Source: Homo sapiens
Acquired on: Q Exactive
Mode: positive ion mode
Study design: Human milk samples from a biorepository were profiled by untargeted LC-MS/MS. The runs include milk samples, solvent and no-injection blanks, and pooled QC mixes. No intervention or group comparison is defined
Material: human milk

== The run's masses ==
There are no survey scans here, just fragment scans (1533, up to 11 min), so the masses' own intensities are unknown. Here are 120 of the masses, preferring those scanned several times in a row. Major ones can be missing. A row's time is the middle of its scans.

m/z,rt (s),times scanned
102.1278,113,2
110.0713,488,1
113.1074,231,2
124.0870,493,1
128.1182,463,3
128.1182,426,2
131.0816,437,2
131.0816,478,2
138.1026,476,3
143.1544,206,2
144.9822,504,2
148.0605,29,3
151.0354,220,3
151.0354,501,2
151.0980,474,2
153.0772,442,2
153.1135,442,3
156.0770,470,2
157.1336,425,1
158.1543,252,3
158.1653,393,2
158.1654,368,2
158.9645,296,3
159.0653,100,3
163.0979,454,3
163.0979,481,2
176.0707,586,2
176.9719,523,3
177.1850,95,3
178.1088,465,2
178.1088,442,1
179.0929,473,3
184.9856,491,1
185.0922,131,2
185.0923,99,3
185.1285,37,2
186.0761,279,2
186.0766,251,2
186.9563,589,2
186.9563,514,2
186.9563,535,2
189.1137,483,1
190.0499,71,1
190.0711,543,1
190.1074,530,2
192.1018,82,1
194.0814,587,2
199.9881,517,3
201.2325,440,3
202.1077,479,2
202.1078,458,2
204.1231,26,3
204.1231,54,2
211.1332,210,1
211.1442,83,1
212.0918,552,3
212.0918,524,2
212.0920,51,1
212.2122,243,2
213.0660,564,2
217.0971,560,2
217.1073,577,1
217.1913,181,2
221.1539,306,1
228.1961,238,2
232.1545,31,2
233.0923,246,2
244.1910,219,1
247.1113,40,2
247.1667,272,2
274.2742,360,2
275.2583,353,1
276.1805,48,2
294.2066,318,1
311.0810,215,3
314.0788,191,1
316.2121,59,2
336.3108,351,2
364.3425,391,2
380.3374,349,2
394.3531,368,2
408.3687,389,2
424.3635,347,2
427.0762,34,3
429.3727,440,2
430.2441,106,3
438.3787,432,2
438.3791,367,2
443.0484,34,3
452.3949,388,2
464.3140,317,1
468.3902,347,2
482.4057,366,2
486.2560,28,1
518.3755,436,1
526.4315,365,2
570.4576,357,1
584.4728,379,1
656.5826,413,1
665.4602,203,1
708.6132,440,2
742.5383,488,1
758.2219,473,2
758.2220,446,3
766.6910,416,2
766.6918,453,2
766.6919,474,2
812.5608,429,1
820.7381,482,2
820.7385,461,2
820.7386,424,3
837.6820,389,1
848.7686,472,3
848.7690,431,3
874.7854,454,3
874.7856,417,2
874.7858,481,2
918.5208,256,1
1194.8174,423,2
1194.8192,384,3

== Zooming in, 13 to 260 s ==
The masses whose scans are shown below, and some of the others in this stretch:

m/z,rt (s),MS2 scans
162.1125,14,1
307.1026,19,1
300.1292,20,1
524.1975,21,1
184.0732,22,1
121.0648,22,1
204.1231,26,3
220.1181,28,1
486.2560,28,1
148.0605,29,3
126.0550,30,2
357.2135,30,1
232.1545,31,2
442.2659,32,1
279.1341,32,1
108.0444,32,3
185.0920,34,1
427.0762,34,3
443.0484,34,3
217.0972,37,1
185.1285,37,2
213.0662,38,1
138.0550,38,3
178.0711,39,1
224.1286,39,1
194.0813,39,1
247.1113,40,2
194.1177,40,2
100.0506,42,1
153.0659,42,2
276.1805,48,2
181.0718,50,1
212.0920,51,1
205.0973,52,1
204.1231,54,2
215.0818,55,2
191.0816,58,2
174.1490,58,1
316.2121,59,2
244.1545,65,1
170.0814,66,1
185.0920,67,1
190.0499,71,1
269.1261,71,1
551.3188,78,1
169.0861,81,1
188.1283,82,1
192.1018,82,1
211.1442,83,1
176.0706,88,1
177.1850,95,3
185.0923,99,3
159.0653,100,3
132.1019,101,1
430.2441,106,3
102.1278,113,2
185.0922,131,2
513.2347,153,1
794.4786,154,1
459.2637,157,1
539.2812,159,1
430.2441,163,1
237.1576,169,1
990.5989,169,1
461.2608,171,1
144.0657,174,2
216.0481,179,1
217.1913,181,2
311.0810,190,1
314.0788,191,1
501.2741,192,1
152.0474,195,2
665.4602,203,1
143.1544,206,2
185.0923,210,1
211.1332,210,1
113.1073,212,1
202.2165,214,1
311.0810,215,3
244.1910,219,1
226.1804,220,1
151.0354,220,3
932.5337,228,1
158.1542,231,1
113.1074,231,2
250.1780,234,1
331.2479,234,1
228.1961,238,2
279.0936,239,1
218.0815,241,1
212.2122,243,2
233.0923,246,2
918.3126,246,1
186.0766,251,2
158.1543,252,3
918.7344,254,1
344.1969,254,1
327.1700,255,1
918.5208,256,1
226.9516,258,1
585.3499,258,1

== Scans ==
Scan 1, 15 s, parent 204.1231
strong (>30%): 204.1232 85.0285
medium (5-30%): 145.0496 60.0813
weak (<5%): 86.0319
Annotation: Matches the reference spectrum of Acetylcarnitine. Formula C9H18NO4, ion [M]+, structure CC(=O)OC(CC(=O)O)C[N+](C)(C)C. Belongs to Lipids and lipid-like molecules > Fatty Acyls.
Assigned peaks: 60.0813 C3H10N+ protonated trimethylamine; 85.0285 C4H5O2+ acylcarnitine marker; 145.0496 C6H9O4+ (piece *CC(CC(=O)O)OC(C)=O); 204.1232 C9H18NO4+ precursor

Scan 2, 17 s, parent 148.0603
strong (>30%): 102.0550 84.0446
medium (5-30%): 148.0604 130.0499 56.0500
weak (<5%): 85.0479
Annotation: Putatively glutamic acid (C5H9NO4, [M+H]+): C(CC(=O)O)C(N)C(=O)O. Class: Carboxylic acids and derivatives.
Assigned peaks: 56.0500 C3H6N+; 84.0446 C4H6NO+; 102.0550 C4H8NO2+; 130.0499 C5H8NO3+; 148.0604 C5H10NO4+ precursor

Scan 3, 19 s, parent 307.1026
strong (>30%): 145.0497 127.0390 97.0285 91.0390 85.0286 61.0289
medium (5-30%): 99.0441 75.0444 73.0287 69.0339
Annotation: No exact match. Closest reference: Melibiose, OCC1OC(OCC2OC(O)C(O)C(O)C2O)C(O)C(O)C1O ([M+H-H2O]+ 325.1129), shifted by -18.0106 (-H2O). That gives C12H19O9+. Treat the relationship as a lead only.
Assigned peaks: 61.0289 C2H5O2+; 69.0339 C4H5O+; 73.0287 C3H5O2+; 85.0286 C4H5O2+; 91.0390 C3H7O3+; 97.0285 C5H5O2+; 99.0441 C5H7O2+; 127.0390 C6H7O3+; 145.0497 C6H9O4+

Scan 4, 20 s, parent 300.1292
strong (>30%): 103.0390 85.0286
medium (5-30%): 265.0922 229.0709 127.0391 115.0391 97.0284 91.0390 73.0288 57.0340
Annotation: Ion C10H22NO9+, likely [M+NH4]+ of C10H18O9; structure open.
Assigned peaks: 57.0340 C3H5O+; 73.0288 C3H5O2+; 85.0286 C4H5O2+; 91.0390 C3H7O3+; 97.0284 C5H5O2+; 103.0390 C4H7O3+; 115.0391 C5H7O3+; 127.0391 C6H7O3+; 229.0709 C10H13O6+; 265.0922 C10H17O8+
Possible structures for C10H18O9 [M+NH4]+ (probability): O=CC(O)C(CO)OC1OC(CO)C(O)C(O)C1O (in silico) 8%; OCC1OC(OC2C(O)COC2O)C(O)C(O)C1O 7%; something else 85%

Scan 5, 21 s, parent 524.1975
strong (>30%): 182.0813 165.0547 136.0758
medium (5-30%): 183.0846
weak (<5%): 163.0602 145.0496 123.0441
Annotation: The ion is best explained as C21H34NO14+.
Assigned peaks: 123.0441 C7H7O2+; 145.0496 C6H9O4+; 163.0602 C6H11O5+; 165.0547 C9H9O3+; 182.0813 C9H12NO3+

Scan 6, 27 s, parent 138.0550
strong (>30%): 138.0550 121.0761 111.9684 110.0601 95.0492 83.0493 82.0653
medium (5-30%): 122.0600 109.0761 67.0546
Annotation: Composition C7H8NO2+; not identified further.
Assigned peaks: 67.0546 C5H7+; 82.0653 C5H8N+; 83.0493 C5H7O+; 95.0492 C6H7O+; 110.0601 C6H8NO+; 138.0550 C7H8NO2+ precursor

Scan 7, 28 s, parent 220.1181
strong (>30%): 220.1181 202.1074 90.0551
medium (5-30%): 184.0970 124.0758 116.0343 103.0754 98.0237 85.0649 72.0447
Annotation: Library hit: pantothenic acid; C9H17NO5; [M+H]+; CC(C)(CO)C(O)C(=O)NCCC(=O)O. A positional isomer or stereoisomer could give the same spectrum. (Organooxygen compounds).
Assigned peaks: 72.0447 C3H6NO+; 85.0649 C5H9O+; 90.0551 C3H8NO2+; 98.0237 C4H4NO2+; 103.0754 C5H11O2+ (piece *C(O)C(C)(C)CO); 116.0343 C4H6NO3+ (piece *C(=O)NCCC(=O)O); 124.0758 C7H10NO+; 184.0970 C9H14NO3+; 202.1074 C9H16NO4+; 220.1181 C9H18NO5+ precursor

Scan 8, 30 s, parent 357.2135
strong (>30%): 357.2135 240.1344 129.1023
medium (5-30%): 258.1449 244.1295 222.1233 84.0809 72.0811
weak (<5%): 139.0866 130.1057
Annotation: Composition C16H29N4O5+; not identified further.
Assigned peaks: 72.0811 C4H10N+; 84.0809 C5H10N+; 129.1023 C6H13N2O+; 139.0866 C7H11N2O+; 222.1233 C11H16N3O2+; 240.1344 C11H18N3O3+; 244.1295 C10H18N3O4+; 258.1449 C11H20N3O4+; 357.2135 C16H29N4O5+ precursor
Possible structures (probability): Glu-Lys-Val, CC(C)C(NC(=O)C(CCCCN)NC(=O)C(N)CCC(=O)O)C(=O)O as [M+H-H2O]+ 17%; CC(C)C(NC(=O)C(CCCCN)NC(=O)C1CCC(=O)N1)C(=O)O as [M+H]+ (in silico) 11%; something else 72%

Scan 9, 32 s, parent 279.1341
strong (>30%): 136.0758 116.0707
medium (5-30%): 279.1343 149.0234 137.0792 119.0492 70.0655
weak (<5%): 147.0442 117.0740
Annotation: [M+H]+, C14H18N2O4, NC(Cc1ccc(O)cc1)C(=O)N1CCCC1C(=O)O, tyrosyl-proline [level 2]. (Organic acids and derivatives > Carboxylic acids and derivatives).
Assigned peaks: 70.0655 C4H8N+ pyrrolinium (proline/pyrrolidine immonium); 116.0707 C5H10NO2+ (piece *N1CCCC1C(=O)O); 119.0492 C8H7O+; 136.0758 C8H10NO+ tyrosine immonium; 147.0442 C9H7O2+; 149.0234 C8H5O3+; 279.1343 C14H19N2O4+ precursor

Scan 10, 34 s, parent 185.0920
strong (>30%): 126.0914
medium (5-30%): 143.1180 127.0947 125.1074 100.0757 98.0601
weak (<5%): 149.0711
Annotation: Ion C8H13N2O3+, likely [M+H]+ of C8H12N2O3; structure open.
Assigned peaks: 98.0601 C5H8NO+; 100.0757 C5H10NO+; 126.0914 C7H12NO+; 149.0711 C8H9N2O+
Possible structures for C8H12N2O3 [M+H]+ (probability): 4-pyrazin-2-ylbutane-1,2,3-triol, OCC(O)C(O)Cc1cnccn1 13%; something else 87%

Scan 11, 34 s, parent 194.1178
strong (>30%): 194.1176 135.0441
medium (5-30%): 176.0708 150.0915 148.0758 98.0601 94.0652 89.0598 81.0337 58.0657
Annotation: Composition C11H16NO2+; not identified further.
Assigned peaks: 58.0657 C3H8N+; 81.0337 C5H5O+; 94.0652 C6H8N+; 98.0601 C5H8NO+; 135.0441 C8H7O2+; 148.0758 C9H10NO+; 150.0915 C9H12NO+; 194.1176 C11H16NO2+ precursor
Possible structures for C11H17NO3 [M+H-H2O]+ (probability): isoproterenol, CC(C)NCC(O)c1ccc(O)c(O)c1 17%; something else 83%

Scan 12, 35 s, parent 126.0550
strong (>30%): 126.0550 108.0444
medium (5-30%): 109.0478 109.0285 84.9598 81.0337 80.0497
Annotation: Composition C6H8NO2+; not identified further. Likely class: Phenols.
Assigned peaks: 80.0497 C5H6N+; 81.0337 C5H5O+; 108.0444 C6H6NO+; 109.0285 C6H5O2+; 126.0550 C6H8NO2+ precursor

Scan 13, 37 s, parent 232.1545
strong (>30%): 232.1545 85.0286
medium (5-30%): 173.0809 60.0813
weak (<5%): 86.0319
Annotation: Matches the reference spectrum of CAR 4:0: C11H21NO4, ion [M+H]+. Compound class: acylcarnitine.
Assigned peaks: 60.0813 C3H10N+; 85.0286 C4H5O2+; 173.0809 C8H13O4+; 232.1545 C11H22NO4+ precursor

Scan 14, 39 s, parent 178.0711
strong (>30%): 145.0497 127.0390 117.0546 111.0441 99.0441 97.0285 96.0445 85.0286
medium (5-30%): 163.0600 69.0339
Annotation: Composition C6H12NO5+; not identified further.
Assigned peaks: 69.0339 C4H5O+; 85.0286 C4H5O2+; 96.0445 C5H6NO+; 97.0285 C5H5O2+; 99.0441 C5H7O2+; 117.0546 C5H9O3+
Possible structures for C6H13NO6 [M+H-H2O]+ (probability): 2-aminooxy-6-(hydroxymethyl)oxane-3,4,5-triol, NOC1OC(CO)C(O)C(O)C1O 27%; 4-aminooxy-6-(hydroxymethyl)oxane-2,3,5-triol, NOC1C(O)C(O)OC(CO)C1O 5%; 6-(aminooxymethyl)oxane-2,3,4,5-tetrol, NOCC1OC(O)C(O)C(O)C1O 4%; something else 64%

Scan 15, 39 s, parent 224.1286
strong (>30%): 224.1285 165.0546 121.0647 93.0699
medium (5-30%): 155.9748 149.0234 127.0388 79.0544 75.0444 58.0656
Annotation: Composition C12H18NO3+; not identified further.
Assigned peaks: 58.0656 C3H8N+; 75.0444 C3H7O2+; 79.0544 C6H7+; 93.0699 C7H9+; 121.0647 C8H9O+; 127.0388 C6H7O3+; 165.0546 C9H9O3+; 224.1285 C12H18NO3+ precursor

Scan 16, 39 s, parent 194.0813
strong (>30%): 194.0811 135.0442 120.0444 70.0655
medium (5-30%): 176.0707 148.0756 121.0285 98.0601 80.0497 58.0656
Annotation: Composition C10H12NO3+; not identified further.
Assigned peaks: 58.0656 C3H8N+; 70.0655 C4H8N+; 80.0497 C5H6N+; 98.0601 C5H8NO+; 120.0444 C7H6NO+; 121.0285 C7H5O2+; 135.0442 C8H7O2+; 148.0756 C9H10NO+; 176.0707 C10H10NO2+; 194.0811 C10H12NO3+ precursor

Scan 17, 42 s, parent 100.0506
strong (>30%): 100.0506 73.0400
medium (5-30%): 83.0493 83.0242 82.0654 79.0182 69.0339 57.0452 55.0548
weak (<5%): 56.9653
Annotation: Ion C3H6N3O+, likely [M+H]+ of C3H5N3O; structure open.
Assigned peaks: 57.0452 C2H5N2+; 73.0400 C2H5N2O+; 83.0242 C3H3N2O+; 100.0506 C3H6N3O+ precursor
Possible structures for C3H5N3O [M+H]+ (probability): cyanomethylurea, N#CCNC(N)=O 13%; 5-amino-1H-imidazol-4-ol, Nc1[nH]cnc1O 7%; N=C1OC(=N)C1N (in silico) 6%; 4-amino-1,3-dihydroimidazol-2-one, Nc1c[nH]c(=O)[nH]1 5%; 2,5-dihydro-1H-1,3,5-triazin-6-one, O=C1NC=NCN1 5%; something else 64%

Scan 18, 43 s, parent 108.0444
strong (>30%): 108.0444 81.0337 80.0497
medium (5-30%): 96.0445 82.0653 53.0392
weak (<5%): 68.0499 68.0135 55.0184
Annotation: Composition C6H6NO+; not identified further.
Assigned peaks: 53.0392 C4H5+; 55.0184 C3H3O+; 68.0135 C3H2NO+; 80.0497 C5H6N+; 81.0337 C5H5O+; 108.0444 C6H6NO+ precursor
Possible structures (probability): 3-amino-4-hydroxycyclohexa-2,5-dien-1-one, NC1=CC(=O)C=CC1O as [M+H-H2O]+ 9%; Pyridine-3-carbaldehyde, O=Cc1cccnc1 as [M+H]+ 5%; something else 86%

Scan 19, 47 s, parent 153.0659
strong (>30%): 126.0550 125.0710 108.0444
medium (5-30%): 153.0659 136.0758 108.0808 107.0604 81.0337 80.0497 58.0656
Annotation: Ion C7H9N2O2+, likely [M+H]+ of C7H8N2O2; structure open.
Assigned peaks: 80.0497 C5H6N+; 81.0337 C5H5O+; 107.0604 C6H7N2+; 108.0444 C6H6NO+; 125.0710 C6H9N2O+; 126.0550 C6H8NO2+; 153.0659 C7H9N2O2+ precursor

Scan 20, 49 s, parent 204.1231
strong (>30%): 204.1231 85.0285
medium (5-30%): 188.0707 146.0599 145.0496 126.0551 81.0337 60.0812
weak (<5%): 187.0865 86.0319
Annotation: Composition C9H18NO4+; not identified further.
Assigned peaks: 60.0812 C3H10N+; 81.0337 C5H5O+; 85.0285 C4H5O2+; 126.0551 C6H8NO2+; 145.0496 C6H9O4+; 204.1231 C9H18NO4+ precursor

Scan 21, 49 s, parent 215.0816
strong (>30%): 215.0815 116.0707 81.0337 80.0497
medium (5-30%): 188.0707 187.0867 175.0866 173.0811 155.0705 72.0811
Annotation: Composition C12H11N2O2+; not identified further.
Assigned peaks: 80.0497 C5H6N+; 81.0337 C5H5O+; 187.0867 C11H11N2O+; 188.0707 C11H10NO2+; 215.0815 C12H11N2O2+ precursor

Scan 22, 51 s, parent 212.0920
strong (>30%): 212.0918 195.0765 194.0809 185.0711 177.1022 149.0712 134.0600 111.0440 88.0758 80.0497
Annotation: Composition C10H14NO4+; not identified further.
Assigned peaks: 80.0497 C5H6N+; 88.0758 C4H10NO+; 111.0440 C6H7O2+; 134.0600 C8H8NO+; 194.0809 C10H12NO3+; 212.0918 C10H14NO4+ precursor
Possible structures for C10H13NO4 [M+H]+ (probability): 4-[2-formyl-5-(hydroxymethyl)pyrrol-1-yl]butanoic acid, O=Cc1ccc(CO)n1CCCC(=O)O 8%; 2-pyrrol-1-ylhexanedioic acid, O=C(O)CCCC(C(=O)O)n1cccc1 5%; something else 87%

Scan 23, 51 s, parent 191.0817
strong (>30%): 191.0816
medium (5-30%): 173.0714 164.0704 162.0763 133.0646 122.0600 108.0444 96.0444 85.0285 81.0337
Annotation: Composition C10H11N2O2+; not identified further.
Assigned peaks: 81.0337 C5H5O+; 85.0285 C4H5O2+; 96.0444 C5H6NO+; 108.0444 C6H6NO+; 122.0600 C7H8NO+; 133.0646 C9H9O+; 164.0704 C9H10NO2+; 173.0714 C10H9N2O+; 191.0816 C10H11N2O2+ precursor

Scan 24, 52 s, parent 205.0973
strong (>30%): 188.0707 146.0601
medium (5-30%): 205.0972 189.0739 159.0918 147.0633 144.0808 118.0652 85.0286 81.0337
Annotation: Tentative: Tryptophan (C11H12N2O2, [M+H]+), NC(Cc1c[nH]c2ccccc12)C(=O)O, or a close isomer. Could also be O=C(O)CNCc1c[nH]c2ccccc12. Class: Organoheterocyclic compounds / Indoles and derivatives.
Assigned peaks: 118.0652 C8H8N+; 144.0808 C10H10N+; 146.0601 C9H8NO+; 159.0918 C10H11N2+; 188.0707 C11H10NO2+; 205.0972 C11H13N2O2+ precursor

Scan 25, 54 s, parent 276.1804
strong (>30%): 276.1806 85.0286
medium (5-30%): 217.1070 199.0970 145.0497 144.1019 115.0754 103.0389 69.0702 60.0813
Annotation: CAR 6:0;O, C13H25NO5, [M+H]+; acylcarnitine by its class-specific fragments.
Assigned peaks: 60.0813 C3H10N+; 69.0702 C5H9+; 85.0286 C4H5O2+; 103.0389 C4H7O3+; 115.0754 C6H11O2+; 144.1019 C7H14NO2+; 145.0497 C6H9O4+; 199.0970 C10H15O4+; 217.1070 C10H17O5+; 276.1806 C13H26NO5+ precursor

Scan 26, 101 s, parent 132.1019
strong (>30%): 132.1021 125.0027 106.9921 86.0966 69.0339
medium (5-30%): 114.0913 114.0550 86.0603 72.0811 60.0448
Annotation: Ion C6H14NO2+, likely [M+H]+ of C6H13NO2; structure open.
Assigned peaks: 60.0448 C2H6NO+; 69.0339 C4H5O+; 72.0811 C4H10N+; 86.0603 C4H8NO+; 86.0966 C5H12N+; 114.0913 C6H12NO+; 132.1021 C6H14NO2+ precursor

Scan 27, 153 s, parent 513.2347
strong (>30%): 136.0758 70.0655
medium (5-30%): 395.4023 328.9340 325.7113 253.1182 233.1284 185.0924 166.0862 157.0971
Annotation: Ion C26H33N4O7+, likely [M+H]+ of C26H32N4O7; structure open.
Assigned peaks: 70.0655 C4H8N+; 136.0758 C8H10NO+; 157.0971 C7H13N2O2+; 166.0862 C9H12NO2+; 185.0924 C8H13N2O3+; 233.1284 C13H17N2O2+; 253.1182 C12H17N2O4+

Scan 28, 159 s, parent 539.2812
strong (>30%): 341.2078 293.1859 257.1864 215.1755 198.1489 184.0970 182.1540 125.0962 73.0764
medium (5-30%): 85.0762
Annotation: Neutral losses: C12H20O10 to 215.1755. Small ions: 125.0962 C8H13O+, 85.0762 C4H9N2+, 73.0764 C3H9N2+. Ranked ion formulas (unconfirmed): C23H43N2O12+ 0.47. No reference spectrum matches.

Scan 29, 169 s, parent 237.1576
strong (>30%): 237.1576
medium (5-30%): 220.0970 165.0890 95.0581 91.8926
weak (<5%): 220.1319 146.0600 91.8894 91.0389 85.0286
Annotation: Ion C11H22N2NaO2+, likely [M+Na]+ of C11H22N2O2; structure open. This ion alone may not settle the call.
Assigned peaks: 85.0286 C4H5O2+; 95.0581 C3H8N2Na+; 165.0890 C8H14NaO2+; 220.1319 C11H19NNaO2+; 237.1576 C11H22N2NaO2+ precursor

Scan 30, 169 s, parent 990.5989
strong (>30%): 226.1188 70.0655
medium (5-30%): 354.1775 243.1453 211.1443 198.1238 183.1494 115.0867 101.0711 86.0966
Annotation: Small ions: 115.0867 C5H11N2O+, 101.0711 C4H9N2O+, 86.0966 C5H12N+, 70.0655 C4H8N+. Often a marker: 86.0966 (leucine or isoleucine immonium), 70.0655 (proline immonium); isomers are possible. No confident formula. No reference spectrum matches.

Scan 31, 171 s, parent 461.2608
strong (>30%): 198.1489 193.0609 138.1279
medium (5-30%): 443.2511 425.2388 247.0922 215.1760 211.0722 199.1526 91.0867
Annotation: Neutral losses: H2O to 443.2511, 2 H2O to 425.2388. Small ions: 138.1279 C9H16N+, 91.0867 C3H11N2O+. No confident formula. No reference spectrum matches.

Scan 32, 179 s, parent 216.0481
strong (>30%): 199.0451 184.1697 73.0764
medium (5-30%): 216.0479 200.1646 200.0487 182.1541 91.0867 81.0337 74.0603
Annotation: Composition C12H10NOS+; not identified further. This scan alone may not settle the call. Some main peaks are unassigned, so the spectrum may be mixed.

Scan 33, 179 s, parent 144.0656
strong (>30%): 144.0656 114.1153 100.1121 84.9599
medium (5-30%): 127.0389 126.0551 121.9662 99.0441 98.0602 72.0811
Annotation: Composition C6H10NO3+; not identified further. This scan alone may not settle the call. Some main peaks are unassigned, so the spectrum may be mixed.

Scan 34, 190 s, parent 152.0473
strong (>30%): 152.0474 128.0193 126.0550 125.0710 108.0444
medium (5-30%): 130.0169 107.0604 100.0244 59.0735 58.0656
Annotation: Small ions: 108.0444 C6H6NO+, 58.0656 C3H8N+. No confident formula. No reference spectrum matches.

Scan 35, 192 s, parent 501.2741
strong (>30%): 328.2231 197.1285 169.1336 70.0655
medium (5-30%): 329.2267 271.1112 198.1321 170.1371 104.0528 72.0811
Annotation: Small ions: 169.1336 C9H17N2O+, 72.0811 C4H10N+, 70.0655 C4H8N+. Often a marker: 70.0655 (proline immonium); isomers are possible. No confident formula. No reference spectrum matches.

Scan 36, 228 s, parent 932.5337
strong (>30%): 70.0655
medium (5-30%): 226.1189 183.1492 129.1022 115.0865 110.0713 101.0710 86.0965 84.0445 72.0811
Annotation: Small ions: 129.1022 C6H13N2O+, 115.0865 C5H11N2O+, 110.0713 C5H8N3+, 101.0710 C4H9N2O+, 86.0965 C5H12N+, 84.0445 C4H6NO+, 72.0811 C4H10N+, 70.0655 C4H8N+. Often a marker: 86.0965 (leucine or isoleucine immonium), 84.0445 (glutamate or glutamine fragment), 70.0655 (proline immonium); isomers are possible. No confident formula. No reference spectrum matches.

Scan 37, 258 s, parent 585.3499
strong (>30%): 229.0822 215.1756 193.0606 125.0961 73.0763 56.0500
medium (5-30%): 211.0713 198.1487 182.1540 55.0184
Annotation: Best ion formula, uncertain: C28H49N4O9+.
Assigned peaks: 55.0184 C3H3O+; 56.0500 C3H6N+; 73.0763 C3H9N2+; 125.0961 C8H13O+; 182.1540 C11H20NO+; 193.0606 C9H9N2O3+; 198.1487 C11H20NO2+; 211.0713 C9H11N2O4+; 215.1756 C11H23N2O2+; 229.0822 C9H13N2O5+
Possible structures for C28H48N4O9 [M+H]+ (probability): Acinetoferrin, CCCCCC=CC(=O)N(O)CCCNC(=O)CC(O)(CC(=O)NCCCN(O)C(=O)C=CCCCCC)C(=O)O 38%; something else 62%

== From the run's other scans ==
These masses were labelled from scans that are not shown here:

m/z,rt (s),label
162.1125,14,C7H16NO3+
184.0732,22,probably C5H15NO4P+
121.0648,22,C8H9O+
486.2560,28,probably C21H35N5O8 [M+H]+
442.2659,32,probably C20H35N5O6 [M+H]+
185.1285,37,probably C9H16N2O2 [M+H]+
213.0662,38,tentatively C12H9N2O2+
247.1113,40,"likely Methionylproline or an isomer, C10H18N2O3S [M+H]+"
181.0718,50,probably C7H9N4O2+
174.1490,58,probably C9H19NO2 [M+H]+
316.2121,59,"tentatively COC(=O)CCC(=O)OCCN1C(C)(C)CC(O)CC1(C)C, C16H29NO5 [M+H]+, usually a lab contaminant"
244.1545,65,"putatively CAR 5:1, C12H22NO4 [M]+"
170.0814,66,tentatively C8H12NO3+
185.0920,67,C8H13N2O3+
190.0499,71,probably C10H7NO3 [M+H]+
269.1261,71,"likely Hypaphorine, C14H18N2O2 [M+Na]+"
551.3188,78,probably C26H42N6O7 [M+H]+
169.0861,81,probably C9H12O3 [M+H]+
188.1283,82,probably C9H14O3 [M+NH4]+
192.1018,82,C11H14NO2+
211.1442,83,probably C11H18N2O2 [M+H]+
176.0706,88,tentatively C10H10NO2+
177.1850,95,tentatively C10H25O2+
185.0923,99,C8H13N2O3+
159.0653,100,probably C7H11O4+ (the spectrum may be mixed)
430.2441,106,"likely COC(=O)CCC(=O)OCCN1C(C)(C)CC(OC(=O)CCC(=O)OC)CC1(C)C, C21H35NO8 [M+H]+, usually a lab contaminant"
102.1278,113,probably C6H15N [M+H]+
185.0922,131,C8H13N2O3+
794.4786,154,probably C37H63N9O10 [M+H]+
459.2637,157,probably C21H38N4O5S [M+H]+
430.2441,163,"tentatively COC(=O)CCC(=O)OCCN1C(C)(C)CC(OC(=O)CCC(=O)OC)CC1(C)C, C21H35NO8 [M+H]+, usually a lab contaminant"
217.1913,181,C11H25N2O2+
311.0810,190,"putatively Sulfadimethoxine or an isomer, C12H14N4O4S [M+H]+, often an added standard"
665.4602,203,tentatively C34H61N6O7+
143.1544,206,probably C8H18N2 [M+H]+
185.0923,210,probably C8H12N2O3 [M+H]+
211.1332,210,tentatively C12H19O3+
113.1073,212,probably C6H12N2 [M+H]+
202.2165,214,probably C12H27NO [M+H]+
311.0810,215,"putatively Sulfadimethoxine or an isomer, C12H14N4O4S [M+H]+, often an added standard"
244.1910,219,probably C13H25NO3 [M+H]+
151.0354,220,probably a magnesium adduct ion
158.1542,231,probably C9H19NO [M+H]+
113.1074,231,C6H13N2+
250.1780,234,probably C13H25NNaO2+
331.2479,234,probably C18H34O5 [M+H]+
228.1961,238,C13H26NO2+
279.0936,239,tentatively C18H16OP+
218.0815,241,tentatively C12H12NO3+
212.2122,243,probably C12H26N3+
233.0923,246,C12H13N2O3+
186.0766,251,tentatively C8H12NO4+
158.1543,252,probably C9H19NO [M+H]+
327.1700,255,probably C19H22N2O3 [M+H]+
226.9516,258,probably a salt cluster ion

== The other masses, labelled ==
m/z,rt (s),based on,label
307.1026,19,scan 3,C12H19O9+
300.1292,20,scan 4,probably C10H18O9 [M+NH4]+
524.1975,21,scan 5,C21H34NO14+
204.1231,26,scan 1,"putatively Acetylcarnitine, C9H18NO4 [M]+"
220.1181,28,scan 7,"putatively pantothenic acid, C9H17NO5 [M+H]+"
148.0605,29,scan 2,"putatively glutamic acid, C5H9NO4 [M+H]+"
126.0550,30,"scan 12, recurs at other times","C6H8NO2+ (perhaps background, or a peak's tail)"
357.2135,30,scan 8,C16H29N4O5+
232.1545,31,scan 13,"putatively CAR 4:0, C11H21NO4 [M+H]+"
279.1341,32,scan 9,"putatively tyrosyl-proline, C14H18N2O4 [M+H]+"
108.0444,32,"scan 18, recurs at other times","C6H6NO+ (perhaps background, or a peak's tail)"
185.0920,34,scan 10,probably C8H12N2O3 [M+H]+
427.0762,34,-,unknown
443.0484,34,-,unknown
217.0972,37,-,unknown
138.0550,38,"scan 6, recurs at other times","C7H8NO2+ (perhaps background, or a peak's tail)"
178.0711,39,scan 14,C6H12NO5+
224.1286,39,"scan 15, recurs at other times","C12H18NO3+ (perhaps background, or a peak's tail)"
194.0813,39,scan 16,C10H12NO3+
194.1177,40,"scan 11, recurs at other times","C11H16NO2+ (perhaps background, or a peak's tail)"
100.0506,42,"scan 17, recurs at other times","probably C3H5N3O [M+H]+ (perhaps background, or a peak's tail)"
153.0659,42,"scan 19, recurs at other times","probably C7H8N2O2 [M+H]+ (perhaps background, or a peak's tail)"
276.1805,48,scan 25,"CAR 6:0;O, C13H25NO5 [M+H]+"
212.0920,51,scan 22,C10H14NO4+
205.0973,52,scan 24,"tentatively Tryptophan or an isomer, C11H12N2O2 [M+H]+"
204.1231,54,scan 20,C9H18NO4+
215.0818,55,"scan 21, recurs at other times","C12H11N2O2+ (perhaps background, or a peak's tail)"
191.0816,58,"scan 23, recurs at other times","C10H11N2O2+ (perhaps background, or a peak's tail)"
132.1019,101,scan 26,probably C6H13NO2 [M+H]+
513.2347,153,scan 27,probably C26H32N4O7 [M+H]+
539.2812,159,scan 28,unknown
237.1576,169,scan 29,probably C11H22N2O2 [M+Na]+
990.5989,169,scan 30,unknown
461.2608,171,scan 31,unknown
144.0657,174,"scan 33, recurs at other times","probably C6H10NO3+ (the spectrum may be mixed) (perhaps background, or a peak's tail)"
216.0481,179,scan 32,probably C12H10NOS+ (the spectrum may be mixed)
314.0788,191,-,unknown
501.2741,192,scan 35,unknown
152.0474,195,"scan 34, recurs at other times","unknown (perhaps background, or a peak's tail)"
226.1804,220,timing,probably [M+H-H2O]+ of the molecule that gives 244.1910 (C13H25NO3)
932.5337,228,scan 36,unknown
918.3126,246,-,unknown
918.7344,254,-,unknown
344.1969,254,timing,probably [M+NH4]+ of the molecule that gives 327.1700 (C19H22N2O3)
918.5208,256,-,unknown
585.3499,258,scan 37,tentatively C28H49N4O9+

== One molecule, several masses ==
- At 219 s, 2 masses probably come from one molecule, C13H25NO3: 244.1910 [M+H]+ and 226.1804 [M+H-H2O]+.
- At 255 s, 2 masses probably come from one molecule, C19H22N2O3: 327.1700 [M+H]+ and 344.1969 [M+NH4]+.